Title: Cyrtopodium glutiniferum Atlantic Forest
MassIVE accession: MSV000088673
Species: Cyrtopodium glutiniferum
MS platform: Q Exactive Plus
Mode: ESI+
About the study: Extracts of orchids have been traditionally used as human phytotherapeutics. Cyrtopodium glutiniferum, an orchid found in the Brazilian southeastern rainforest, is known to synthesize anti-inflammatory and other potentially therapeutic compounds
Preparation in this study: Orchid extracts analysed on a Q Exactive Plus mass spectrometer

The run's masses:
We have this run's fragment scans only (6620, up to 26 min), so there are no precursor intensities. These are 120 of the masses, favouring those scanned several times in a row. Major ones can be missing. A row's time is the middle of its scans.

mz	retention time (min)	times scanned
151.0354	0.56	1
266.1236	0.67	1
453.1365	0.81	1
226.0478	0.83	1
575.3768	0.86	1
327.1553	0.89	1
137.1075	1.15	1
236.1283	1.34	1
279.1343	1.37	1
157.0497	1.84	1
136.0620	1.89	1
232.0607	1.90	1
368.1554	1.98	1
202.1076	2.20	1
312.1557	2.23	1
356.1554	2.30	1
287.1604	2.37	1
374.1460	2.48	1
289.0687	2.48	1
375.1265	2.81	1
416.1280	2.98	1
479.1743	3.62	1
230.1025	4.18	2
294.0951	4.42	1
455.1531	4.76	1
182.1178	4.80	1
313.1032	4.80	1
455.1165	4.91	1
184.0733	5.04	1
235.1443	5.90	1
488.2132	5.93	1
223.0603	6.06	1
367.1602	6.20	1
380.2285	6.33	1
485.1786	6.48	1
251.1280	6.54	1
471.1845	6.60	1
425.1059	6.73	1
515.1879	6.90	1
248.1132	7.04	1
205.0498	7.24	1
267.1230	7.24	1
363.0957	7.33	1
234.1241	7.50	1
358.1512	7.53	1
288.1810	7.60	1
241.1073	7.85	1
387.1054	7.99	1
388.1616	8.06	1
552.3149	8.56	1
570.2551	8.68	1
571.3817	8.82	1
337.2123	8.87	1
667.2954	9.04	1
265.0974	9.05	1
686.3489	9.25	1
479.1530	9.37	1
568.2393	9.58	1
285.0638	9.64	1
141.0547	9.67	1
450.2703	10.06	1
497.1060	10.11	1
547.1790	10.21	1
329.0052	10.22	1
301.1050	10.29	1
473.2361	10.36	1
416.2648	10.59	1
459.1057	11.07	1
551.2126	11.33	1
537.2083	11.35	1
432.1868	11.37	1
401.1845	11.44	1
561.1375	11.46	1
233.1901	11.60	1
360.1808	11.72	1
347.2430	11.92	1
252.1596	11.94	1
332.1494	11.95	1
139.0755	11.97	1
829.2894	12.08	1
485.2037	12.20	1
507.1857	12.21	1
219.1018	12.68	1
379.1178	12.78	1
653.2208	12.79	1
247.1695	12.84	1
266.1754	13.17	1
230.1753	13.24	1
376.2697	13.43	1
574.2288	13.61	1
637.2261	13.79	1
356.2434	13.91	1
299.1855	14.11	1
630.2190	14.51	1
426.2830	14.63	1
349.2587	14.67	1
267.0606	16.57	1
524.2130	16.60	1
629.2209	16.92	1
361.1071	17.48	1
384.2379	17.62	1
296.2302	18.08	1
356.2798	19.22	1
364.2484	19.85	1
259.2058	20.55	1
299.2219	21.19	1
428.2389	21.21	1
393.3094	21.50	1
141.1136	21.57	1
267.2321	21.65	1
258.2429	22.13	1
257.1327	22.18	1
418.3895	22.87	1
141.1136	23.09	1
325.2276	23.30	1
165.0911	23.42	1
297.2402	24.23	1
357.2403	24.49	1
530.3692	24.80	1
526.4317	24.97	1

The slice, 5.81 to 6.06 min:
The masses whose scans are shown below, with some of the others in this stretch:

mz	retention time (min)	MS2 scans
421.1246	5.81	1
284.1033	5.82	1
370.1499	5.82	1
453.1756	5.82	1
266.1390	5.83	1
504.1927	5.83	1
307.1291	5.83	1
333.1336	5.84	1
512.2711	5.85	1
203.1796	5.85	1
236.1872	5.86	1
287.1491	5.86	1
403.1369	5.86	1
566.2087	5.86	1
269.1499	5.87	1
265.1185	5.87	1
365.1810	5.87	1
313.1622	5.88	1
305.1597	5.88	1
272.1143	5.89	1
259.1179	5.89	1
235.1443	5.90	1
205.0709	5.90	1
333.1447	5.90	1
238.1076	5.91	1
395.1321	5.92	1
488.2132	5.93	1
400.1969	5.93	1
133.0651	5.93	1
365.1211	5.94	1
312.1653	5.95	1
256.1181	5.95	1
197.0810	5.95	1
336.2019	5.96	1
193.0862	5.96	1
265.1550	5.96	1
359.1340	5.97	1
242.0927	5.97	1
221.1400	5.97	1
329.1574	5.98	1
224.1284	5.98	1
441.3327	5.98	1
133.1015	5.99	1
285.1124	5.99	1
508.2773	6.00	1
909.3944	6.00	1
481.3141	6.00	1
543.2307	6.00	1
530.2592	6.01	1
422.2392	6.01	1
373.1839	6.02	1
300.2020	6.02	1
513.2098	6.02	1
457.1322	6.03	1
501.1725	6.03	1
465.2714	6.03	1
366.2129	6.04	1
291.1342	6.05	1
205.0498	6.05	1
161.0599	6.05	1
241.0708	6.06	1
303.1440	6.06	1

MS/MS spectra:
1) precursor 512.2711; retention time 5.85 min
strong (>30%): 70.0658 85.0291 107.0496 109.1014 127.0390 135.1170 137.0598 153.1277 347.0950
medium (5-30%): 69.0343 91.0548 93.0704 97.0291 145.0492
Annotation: Tentative composition C22H42NO12+. (p = 0.83).
Fragment ions:
  69.0343 C4H5O+
  70.0658 C4H8N+
  85.0291 C4H5O2+
  91.0548 C7H7+
  93.0704 C7H9+
  97.0291 C5H5O2+
  107.0496 C7H7O+
  109.1014 C8H13+
  127.0390 C6H7O3+
  135.1170 C10H15+
  137.0598 C8H9O2+
  145.0492 C6H9O4+
  153.1277 C10H17O+

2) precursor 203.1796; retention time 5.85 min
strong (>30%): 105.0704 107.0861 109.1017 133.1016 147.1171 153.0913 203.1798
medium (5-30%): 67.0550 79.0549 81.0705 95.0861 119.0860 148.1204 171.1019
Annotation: Ion formula C15H23+; adduct and structure open. (p = 1.00).
Fragment ions:
  67.0550 C5H7+
  79.0549 C6H7+
  81.0705 C6H9+
  95.0861 C7H11+
  105.0704 C8H9+ (loss of C7H14)
  107.0861 C8H11+ (loss of C7H12)
  109.1017 C8H13+ (loss of C7H10)
  119.0860 C9H11+ (loss of C6H12)
  133.1016 C10H13+ (loss of C5H10)
  147.1171 C11H15+ (loss of C4H8)
  203.1798 C15H23+ (precursor)

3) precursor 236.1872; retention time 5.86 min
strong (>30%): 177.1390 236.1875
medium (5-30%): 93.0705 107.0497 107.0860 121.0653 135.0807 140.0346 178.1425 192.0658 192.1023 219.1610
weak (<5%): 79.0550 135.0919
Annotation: Ion C12H22N5+, likely [M+H]+ of C12H21N5; structure open. (p = 0.96).
Fragment ions:
  79.0550 C6H7+
  93.0705 C7H9+
  107.0860 C8H11+
  135.0919 C8H11N2+
  177.1390 C11H17N2+ (loss of CH5N3)
  219.1610 C12H19N4+ (loss of NH3)
  236.1875 C12H22N5+ (precursor)

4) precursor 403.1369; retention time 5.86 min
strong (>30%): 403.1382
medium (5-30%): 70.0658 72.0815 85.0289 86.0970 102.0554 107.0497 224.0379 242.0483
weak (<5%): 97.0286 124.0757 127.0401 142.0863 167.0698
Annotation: Fragments with one fitting formula: 107.0497 C7H7O+, 102.0554 C4H8NO2+, 97.0286 C5H5O2+, 86.0970 C5H12N+, 85.0289 C4H5O2+, 72.0815 C4H10N+, 70.0658 C4H8N+.

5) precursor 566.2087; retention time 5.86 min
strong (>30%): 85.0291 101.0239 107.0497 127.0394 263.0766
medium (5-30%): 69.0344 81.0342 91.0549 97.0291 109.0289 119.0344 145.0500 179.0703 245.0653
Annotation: Ion C23H36NO15+, likely [M+NH4]+ of C23H32O15; structure open. (p = 0.99).
Fragment ions:
  69.0344 C4H5O+
  81.0342 C5H5O+
  85.0291 C4H5O2+
  91.0549 C7H7+
  97.0291 C5H5O2+
  101.0239 C4H5O3+
  107.0497 C7H7O+
  109.0289 C6H5O2+
  119.0344 C4H7O4+
  127.0394 C6H7O3+
  145.0500 C6H9O4+
  179.0703 C10H11O3+
  263.0766 C10H15O8+

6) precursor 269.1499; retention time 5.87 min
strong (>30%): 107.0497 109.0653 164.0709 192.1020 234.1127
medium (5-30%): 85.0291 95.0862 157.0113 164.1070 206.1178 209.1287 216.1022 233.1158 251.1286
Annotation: Ion C13H21N2O4+, likely [M+NH4]+ of C13H17NO4; structure open. (p = 0.86).
Fragment ions:
  85.0291 C4H5O2+
  95.0862 C7H11+
  107.0497 C7H7O+
  109.0653 C7H9O+
  164.0709 C9H10NO2+
  164.1070 C10H14NO+
  192.1020 C11H14NO2+ (loss of C2H7NO2)
  206.1178 C12H16NO2+ (loss of CH5NO2)
  209.1287 C11H17N2O2+ (loss of C2H4O2)
  216.1022 C13H14NO2+ (loss of 2 H2O + NH3)
  234.1127 C13H16NO3+ (loss of H2O + NH3)

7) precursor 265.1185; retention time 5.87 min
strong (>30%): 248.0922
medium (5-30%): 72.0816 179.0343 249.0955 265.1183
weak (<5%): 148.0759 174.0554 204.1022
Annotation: Ion formula C13H17N2O4+; adduct and structure open. (p = 0.96).
Fragment ions:
  72.0816 C4H10N+
  179.0343 C9H7O4+ (loss of C4H10N2)
  248.0922 C13H14NO4+ (loss of NH3)
  265.1183 C13H17N2O4+ (precursor)

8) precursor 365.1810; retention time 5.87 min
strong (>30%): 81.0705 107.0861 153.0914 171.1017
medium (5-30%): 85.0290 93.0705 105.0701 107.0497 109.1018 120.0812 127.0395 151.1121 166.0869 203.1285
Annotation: Neutral losses: C6H10O5 to 203.1285. Fragments with one fitting formula: 166.0869 C9H12NO2+, 151.1121 C10H15O+, 127.0395 C6H7O3+, 120.0812 C8H10N+, 109.1018 C8H13+, 107.0861 C8H11+, 107.0497 C7H7O+, 105.0701 C8H9+, 93.0705 C7H9+, 85.0290 C4H5O2+, 81.0705 C6H9+.

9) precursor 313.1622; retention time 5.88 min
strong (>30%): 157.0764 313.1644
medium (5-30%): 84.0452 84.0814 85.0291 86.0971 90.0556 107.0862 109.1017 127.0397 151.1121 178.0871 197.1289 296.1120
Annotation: Candidate ion formulas, none certain: C12H21N6O4+ 0.31. Fragments with one fitting formula: 157.0764 C10H9N2+, 151.1121 C10H15O+, 109.1017 C8H13+, 107.0862 C8H11+, 90.0556 C3H8NO2+, 86.0971 C5H12N+, 85.0291 C4H5O2+, 84.0814 C5H10N+, 84.0452 C4H6NO+.

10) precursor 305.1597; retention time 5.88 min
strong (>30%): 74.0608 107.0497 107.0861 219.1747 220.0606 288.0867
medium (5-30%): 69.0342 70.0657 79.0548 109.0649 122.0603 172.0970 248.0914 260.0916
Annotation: Fragments with one fitting formula: 172.0970 C8H14NO3+, 122.0603 C7H8NO+, 109.0649 C7H9O+, 107.0861 C8H11+, 79.0548 C6H7+, 74.0608 C3H8NO+, 70.0657 C4H8N+, 69.0342 C4H5O+.

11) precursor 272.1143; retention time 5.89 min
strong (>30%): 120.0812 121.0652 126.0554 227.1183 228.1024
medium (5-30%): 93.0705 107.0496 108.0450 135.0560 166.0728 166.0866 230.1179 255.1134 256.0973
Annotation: Fragments with one fitting formula: 166.0728 C6H8N5O+, 126.0554 C6H8NO2+, 121.0652 C8H9O+, 120.0812 C8H10N+, 108.0450 C6H6NO+, 107.0496 C7H7O+, 93.0705 C7H9+.

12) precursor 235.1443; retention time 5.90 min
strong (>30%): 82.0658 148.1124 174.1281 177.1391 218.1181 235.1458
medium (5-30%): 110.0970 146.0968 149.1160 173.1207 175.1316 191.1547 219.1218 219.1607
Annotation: Ion C13H19N2O2+, likely [M+H]+ of C13H18N2O2; structure open. (p = 0.83).
Fragment ions:
  82.0658 C5H8N+
  110.0970 C7H12N+
  146.0968 C10H12N+ (loss of C3H7NO2)
  148.1124 C10H14N+ (loss of C3H5NO2)
  174.1281 C12H16N+ (loss of CH3NO2)
  177.1391 C11H17N2+ (loss of C2H2O2)
  191.1547 C12H19N2+ (loss of CO2)
  218.1181 C13H16NO2+ (loss of NH3)
  235.1458 C13H19N2O2+ (precursor)

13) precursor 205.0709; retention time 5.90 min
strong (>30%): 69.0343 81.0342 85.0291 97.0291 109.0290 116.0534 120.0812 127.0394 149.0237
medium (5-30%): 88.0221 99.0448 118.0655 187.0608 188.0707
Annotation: Neutral losses: H2O to 187.0608. Fragments with one fitting formula: 127.0394 C6H7O3+, 99.0448 C5H7O2+, 97.0291 C5H5O2+, 85.0291 C4H5O2+, 81.0342 C5H5O+.

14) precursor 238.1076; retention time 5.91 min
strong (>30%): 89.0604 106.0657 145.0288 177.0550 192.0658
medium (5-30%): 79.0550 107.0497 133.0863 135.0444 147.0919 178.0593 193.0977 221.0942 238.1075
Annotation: Ion C12H16NO4+, likely [M+H]+ of C12H15NO4; structure open. (p = 0.86).
Ranked candidates for C12H15NO4 [M+H]+:
  2-aminoethyl (E)-3-(4-hydroxy-3-methoxyphenyl)prop-2-enoate, COc1cc(C=CC(=O)OCCN)ccc1O, p=18%
  COc1cc(C=CC(=O)NCCO)ccc1O, p=9%
  none of these, p=73%
Fragment ions:
  79.0550 C6H7+
  89.0604 C4H9O2+
  106.0657 C7H8N+
  107.0497 C7H7O+
  133.0863 C6H13O3+
  135.0444 C8H7O2+
  145.0288 C9H5O2+
  177.0550 C10H9O3+ (loss of C2H7NO)
  192.0658 C10H10NO3+ (loss of C2H6O)
  238.1075 C12H16NO4+ (precursor)

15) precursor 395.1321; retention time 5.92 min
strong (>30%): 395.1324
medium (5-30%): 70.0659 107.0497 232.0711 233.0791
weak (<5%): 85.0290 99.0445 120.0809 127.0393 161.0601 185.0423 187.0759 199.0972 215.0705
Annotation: Neutral losses: C6H10O5 to 233.0791. Fragments with one fitting formula: 127.0393 C6H7O3+, 120.0809 C8H10N+, 107.0497 C7H7O+, 99.0445 C5H7O2+, 85.0290 C4H5O2+.

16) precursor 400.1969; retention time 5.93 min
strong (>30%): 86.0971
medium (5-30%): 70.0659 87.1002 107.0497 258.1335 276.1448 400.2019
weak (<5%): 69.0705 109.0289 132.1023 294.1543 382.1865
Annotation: Ion formula C19H30NO8+; adduct and structure open. (p = 0.99). Likely class: Saccharolipids.
Fragment ions:
  70.0659 C4H8N+
  86.0971 C5H12N+
  107.0497 C7H7O+
  276.1448 C12H22NO6+
  382.1865 C19H28NO7+ (loss of H2O)
  400.2019 C19H30NO8+ (precursor)

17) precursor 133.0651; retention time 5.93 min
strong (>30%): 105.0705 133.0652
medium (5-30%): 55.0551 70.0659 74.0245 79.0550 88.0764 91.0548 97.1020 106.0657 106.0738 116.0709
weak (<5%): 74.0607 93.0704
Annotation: Ion formula C9H9O+; adduct and structure open. (p = 1.00).
Fragment ions:
  79.0550 C6H7+ (loss of C3H2O)
  91.0548 C7H7+ (loss of C2H2O)
  105.0705 C8H9+ (loss of CO)
  133.0652 C9H9O+ (precursor)

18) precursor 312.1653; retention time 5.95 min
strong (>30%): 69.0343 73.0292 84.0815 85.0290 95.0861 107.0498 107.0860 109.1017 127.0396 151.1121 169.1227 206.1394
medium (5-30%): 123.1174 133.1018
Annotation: Tentative composition C12H26NO8+. A better scan would help confirm this. (p = 0.86).
Fragment ions:
  69.0343 C4H5O+
  73.0292 C3H5O2+
  85.0290 C4H5O2+
  95.0861 C7H11+
  107.0498 C7H7O+
  107.0860 C8H11+
  109.1017 C8H13+
  123.1174 C9H15+
  127.0396 C6H7O3+
  133.1018 C10H13+
  151.1121 C10H15O+
  169.1227 C10H17O2+
  206.1394 C9H20NO4+

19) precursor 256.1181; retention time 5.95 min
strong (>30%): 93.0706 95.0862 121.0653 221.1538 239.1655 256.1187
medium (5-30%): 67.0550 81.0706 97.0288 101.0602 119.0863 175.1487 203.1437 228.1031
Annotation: Ion formula C12H18NO5+; adduct and structure open. (p = 0.98).
Fragment ions:
  67.0550 C5H7+
  81.0706 C6H9+
  93.0706 C7H9+
  95.0862 C7H11+
  97.0288 C5H5O2+
  101.0602 C5H9O2+
  119.0863 C9H11+
  121.0653 C8H9O+
  256.1187 C12H18NO5+ (precursor)

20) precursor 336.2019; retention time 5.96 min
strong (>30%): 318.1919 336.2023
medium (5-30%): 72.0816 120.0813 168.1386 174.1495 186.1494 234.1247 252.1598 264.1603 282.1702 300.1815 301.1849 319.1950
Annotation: Ion C15H30NO7+, likely [M+H]+ of C15H29NO7; structure open. (p = 0.98).
Fragment ions:
  72.0816 C4H10N+
  120.0813 C8H10N+
  168.1386 C10H18NO+
  174.1495 C9H20NO2+
  186.1494 C10H20NO2+
  252.1598 C14H22NO3+
  264.1603 C15H22NO3+
  282.1702 C15H24NO4+ (loss of 3 H2O)
  300.1815 C15H26NO5+ (loss of 2 H2O)
  318.1919 C15H28NO6+ (loss of H2O)
  336.2023 C15H30NO7+ (precursor)

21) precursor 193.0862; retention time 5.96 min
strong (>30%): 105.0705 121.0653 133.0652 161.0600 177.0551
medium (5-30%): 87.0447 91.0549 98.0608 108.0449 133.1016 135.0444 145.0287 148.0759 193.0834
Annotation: Ion formula C11H13O3+; adduct and structure open. (p = 1.00).
Fragment ions:
  87.0447 C4H7O2+
  91.0549 C7H7+
  105.0705 C8H9+ (loss of C3H4O3)
  121.0653 C8H9O+ (loss of C3H4O2)
  133.0652 C9H9O+ (loss of C2H4O2)
  135.0444 C8H7O2+ (loss of C3H6O)
  145.0287 C9H5O2+
  161.0600 C10H9O2+ (loss of CH4O)
  177.0551 C10H9O3+ (loss of CH4)

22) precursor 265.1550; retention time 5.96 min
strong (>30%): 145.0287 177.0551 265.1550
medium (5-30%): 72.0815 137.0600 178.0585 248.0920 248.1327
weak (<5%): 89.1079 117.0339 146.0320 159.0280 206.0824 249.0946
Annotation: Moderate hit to Feruloylputrescine, COc1cc(C=CC(=O)NCCCCN)ccc1O; C14H20N2O3 as [M+H]+. The formula is firmer than the structure. Class: Cinnamic acids and derivatives.
Fragment ions:
  72.0815 C4H10N+
  89.1079 C4H13N2+
  117.0339 C8H5O+
  145.0287 C9H5O2+
  177.0551 C10H9O3+ (loss of C4H12N2)
  265.1550 C14H21N2O3+ (precursor)

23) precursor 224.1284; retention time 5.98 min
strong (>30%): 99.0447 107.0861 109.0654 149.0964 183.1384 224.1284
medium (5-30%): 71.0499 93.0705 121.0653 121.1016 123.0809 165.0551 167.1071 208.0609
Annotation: Ion formula C12H18NO3+; adduct and structure open. (p = 0.98).
Fragment ions:
  71.0499 C4H7O+
  93.0705 C7H9+
  99.0447 C5H7O2+
  107.0861 C8H11+
  109.0654 C7H9O+
  121.0653 C8H9O+
  121.1016 C9H13+
  123.0809 C8H11O+
  149.0964 C10H13O+ (loss of C2H5NO2)
  165.0551 C9H9O3+ (loss of C3H9N)
  167.1071 C10H15O2+ (loss of C2H3NO)
  224.1284 C12H18NO3+ (precursor)

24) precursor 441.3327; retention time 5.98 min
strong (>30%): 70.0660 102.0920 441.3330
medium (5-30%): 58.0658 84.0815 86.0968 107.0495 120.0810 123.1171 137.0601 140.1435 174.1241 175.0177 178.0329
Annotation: Ion C24H45N2O5+, likely [M+H]+ of C24H44N2O5; structure open. (p = 0.85).
Fragment ions:
  58.0658 C3H8N+
  70.0660 C4H8N+
  84.0815 C5H10N+
  86.0968 C5H12N+
  102.0920 C5H12NO+
  107.0495 C7H7O+
  120.0810 C8H10N+
  123.1171 C9H15+
  137.0601 C8H9O2+
  140.1435 C9H18N+
  441.3330 C24H45N2O5+ (precursor)

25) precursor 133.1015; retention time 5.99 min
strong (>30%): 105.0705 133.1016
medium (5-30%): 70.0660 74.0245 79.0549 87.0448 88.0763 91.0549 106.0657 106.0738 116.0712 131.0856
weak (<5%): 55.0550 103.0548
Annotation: Ion formula C10H13+; adduct and structure open. (p = 1.00). Likely class: Benzene and substituted derivatives.
Fragment ions:
  55.0550 C4H7+ (loss of C6H6)
  79.0549 C6H7+ (loss of C4H6)
  91.0549 C7H7+ (loss of C3H6)
  105.0705 C8H9+ (loss of C2H4)
  133.1016 C10H13+ (precursor)

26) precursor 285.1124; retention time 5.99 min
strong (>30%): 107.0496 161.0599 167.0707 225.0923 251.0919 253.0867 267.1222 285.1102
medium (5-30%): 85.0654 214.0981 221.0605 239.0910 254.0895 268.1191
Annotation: Neutral losses: CH4O to 253.0867, C2H4O2 to 225.0923. Fragments with one fitting formula: 107.0496 C7H7O+, 85.0654 C5H9O+.

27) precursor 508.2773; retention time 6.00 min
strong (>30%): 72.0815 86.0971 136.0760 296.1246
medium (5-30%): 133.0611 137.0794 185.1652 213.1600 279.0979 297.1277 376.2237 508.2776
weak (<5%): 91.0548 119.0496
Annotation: Ion C24H38N5O7+, likely [M+H]+ of C24H37N5O7; structure open. (p = 1.00). Likely class: Polypeptides.
Fragment ions:
  72.0815 C4H10N+
  86.0971 C5H12N+
  119.0496 C8H7O+
  133.0611 C4H9N2O3+
  136.0760 C8H10NO+
  185.1652 C10H21N2O+
  213.1600 C11H21N2O2+
  279.0979 C13H15N2O5+
  296.1246 C13H18N3O5+
  376.2237 C20H30N3O4+
  508.2776 C24H38N5O7+ (precursor)

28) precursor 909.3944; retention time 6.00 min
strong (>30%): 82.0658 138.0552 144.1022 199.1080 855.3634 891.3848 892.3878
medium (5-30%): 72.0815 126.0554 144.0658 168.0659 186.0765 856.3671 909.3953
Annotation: Fragments with one fitting formula: 168.0659 C8H10NO3+, 144.1022 C7H14NO2+, 144.0658 C6H10NO3+, 138.0552 C7H8NO2+, 126.0554 C6H8NO2+, 82.0658 C5H8N+, 72.0815 C4H10N+.

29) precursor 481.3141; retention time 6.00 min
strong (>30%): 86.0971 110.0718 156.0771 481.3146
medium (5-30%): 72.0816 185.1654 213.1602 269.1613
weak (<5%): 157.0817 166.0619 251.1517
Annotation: Ion C23H41N6O5+, likely [M+H]+ of C23H40N6O5; structure open. (p = 0.99).
Fragment ions:
  72.0816 C4H10N+
  86.0971 C5H12N+
  110.0718 C5H8N3+
  156.0771 C6H10N3O2+
  185.1654 C10H21N2O+
  213.1602 C11H21N2O2+
  251.1517 C12H19N4O2+
  269.1613 C12H21N4O3+
  481.3146 C23H41N6O5+ (precursor)

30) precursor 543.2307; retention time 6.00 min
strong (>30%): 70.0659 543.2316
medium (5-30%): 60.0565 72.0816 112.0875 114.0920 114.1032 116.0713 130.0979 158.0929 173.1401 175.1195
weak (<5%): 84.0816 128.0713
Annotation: Fragments with one fitting formula: 173.1401 C7H17N4O+, 158.0929 C6H12N3O2+, 130.0979 C5H12N3O+, 128.0713 C6H10NO2+, 116.0713 C5H10NO2+, 114.1032 C5H12N3+, 114.0920 C6H12NO+, 112.0875 C5H10N3+, 84.0816 C5H10N+.

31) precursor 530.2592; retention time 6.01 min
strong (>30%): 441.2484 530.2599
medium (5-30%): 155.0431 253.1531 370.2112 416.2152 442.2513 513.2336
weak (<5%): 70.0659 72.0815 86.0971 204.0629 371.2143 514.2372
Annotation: Comes out with scan 27, and together they fit one molecule, C24H37N5O7, as [M+H]+ there and [M+Na]+ here. So this ion is probably C24H37N5NaO7+.
Fragment ions:
  70.0659 C4H8N+
  72.0815 C4H10N+
  86.0971 C5H12N+
  155.0431 C4H8N2NaO3+
  204.0629 C6H10N3O5+
  253.1531 C11H22N2NaO3+
  370.2112 C19H29N3NaO3+
  416.2152 C17H30N5O7+
  441.2484 C22H34N4NaO4+ (loss of C2H3NO3)
  513.2336 C24H34N4NaO7+ (loss of NH3)
  530.2599 C24H37N5NaO7+ (precursor)

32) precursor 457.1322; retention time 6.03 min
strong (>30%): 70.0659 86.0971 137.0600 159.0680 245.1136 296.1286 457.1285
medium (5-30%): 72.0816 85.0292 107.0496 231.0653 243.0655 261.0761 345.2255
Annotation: Fragments with one fitting formula: 107.0496 C7H7O+, 86.0971 C5H12N+, 85.0292 C4H5O2+.

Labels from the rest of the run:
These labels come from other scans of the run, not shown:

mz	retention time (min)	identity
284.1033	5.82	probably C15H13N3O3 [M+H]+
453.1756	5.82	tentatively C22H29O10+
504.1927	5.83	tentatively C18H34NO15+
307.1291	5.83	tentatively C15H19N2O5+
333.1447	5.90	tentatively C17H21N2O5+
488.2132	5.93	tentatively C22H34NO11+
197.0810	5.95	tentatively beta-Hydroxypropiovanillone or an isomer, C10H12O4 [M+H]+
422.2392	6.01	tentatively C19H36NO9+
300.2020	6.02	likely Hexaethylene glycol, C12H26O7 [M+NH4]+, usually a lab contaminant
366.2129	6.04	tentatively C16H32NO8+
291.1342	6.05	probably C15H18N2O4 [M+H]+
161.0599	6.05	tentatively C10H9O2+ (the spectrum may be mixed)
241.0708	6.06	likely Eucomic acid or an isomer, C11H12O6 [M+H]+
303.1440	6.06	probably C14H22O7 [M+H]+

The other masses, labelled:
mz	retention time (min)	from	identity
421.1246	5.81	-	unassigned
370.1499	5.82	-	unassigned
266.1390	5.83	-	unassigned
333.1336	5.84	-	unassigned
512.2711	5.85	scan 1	tentatively C22H42NO12+
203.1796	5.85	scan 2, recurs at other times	C15H23+ (perhaps background, or a peak's tail)
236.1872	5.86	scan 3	probably C12H21N5 [M+H]+
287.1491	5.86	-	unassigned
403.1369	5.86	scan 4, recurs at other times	unassigned (perhaps background, or a peak's tail)
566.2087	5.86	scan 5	probably C23H32O15 [M+NH4]+
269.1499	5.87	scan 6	probably C13H17NO4 [M+NH4]+
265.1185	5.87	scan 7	C13H17N2O4+
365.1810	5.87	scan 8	unassigned
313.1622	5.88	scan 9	unassigned
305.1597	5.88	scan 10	unassigned
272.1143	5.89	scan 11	unassigned
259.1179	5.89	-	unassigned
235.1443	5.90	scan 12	probably C13H18N2O2 [M+H]+
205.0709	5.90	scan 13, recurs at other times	unassigned (perhaps background, or a peak's tail)
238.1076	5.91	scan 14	probably C12H15NO4 [M+H]+
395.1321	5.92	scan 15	unassigned
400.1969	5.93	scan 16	C19H30NO8+
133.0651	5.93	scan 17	C9H9O+
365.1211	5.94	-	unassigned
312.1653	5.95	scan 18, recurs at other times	tentatively C12H26NO8+ (perhaps background, or a peak's tail)
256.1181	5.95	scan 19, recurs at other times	C12H18NO5+ (perhaps background, or a peak's tail)
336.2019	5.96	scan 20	probably C15H29NO7 [M+H]+
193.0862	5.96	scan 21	C11H13O3+
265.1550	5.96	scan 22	tentatively Feruloylputrescine or an isomer, C14H20N2O3 [M+H]+
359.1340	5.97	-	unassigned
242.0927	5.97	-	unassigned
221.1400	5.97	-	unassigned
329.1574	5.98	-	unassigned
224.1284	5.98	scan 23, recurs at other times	C12H18NO3+ (perhaps background, or a peak's tail)
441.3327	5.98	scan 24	probably C24H44N2O5 [M+H]+
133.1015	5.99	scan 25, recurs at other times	C10H13+ (perhaps background, or a peak's tail)
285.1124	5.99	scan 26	unassigned
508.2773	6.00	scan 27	probably C24H37N5O7 [M+H]+
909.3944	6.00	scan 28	unassigned
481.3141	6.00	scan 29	probably C23H40N6O5 [M+H]+
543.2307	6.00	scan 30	unassigned
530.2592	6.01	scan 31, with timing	probably [M+Na]+ of the molecule that gives 508.2773 (C24H37N5O7)
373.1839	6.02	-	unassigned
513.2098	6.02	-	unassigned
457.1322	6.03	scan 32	unassigned
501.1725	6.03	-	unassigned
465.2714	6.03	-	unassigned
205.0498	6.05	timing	probably [M+H-2H2O]+ of the molecule that gives 241.0708 (likely Eucomic acid or an isomer)

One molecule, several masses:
- At 6.00 min, 2 masses probably come from one molecule, C24H37N5O7: 508.2773 [M+H]+ and 530.2592 [M+Na]+.
- At 6.06 min, 2 masses probably come from one molecule, likely Eucomic acid or an isomer (C11H12O6): 241.0708 [M+H]+ and 205.0498 [M+H-2H2O]+.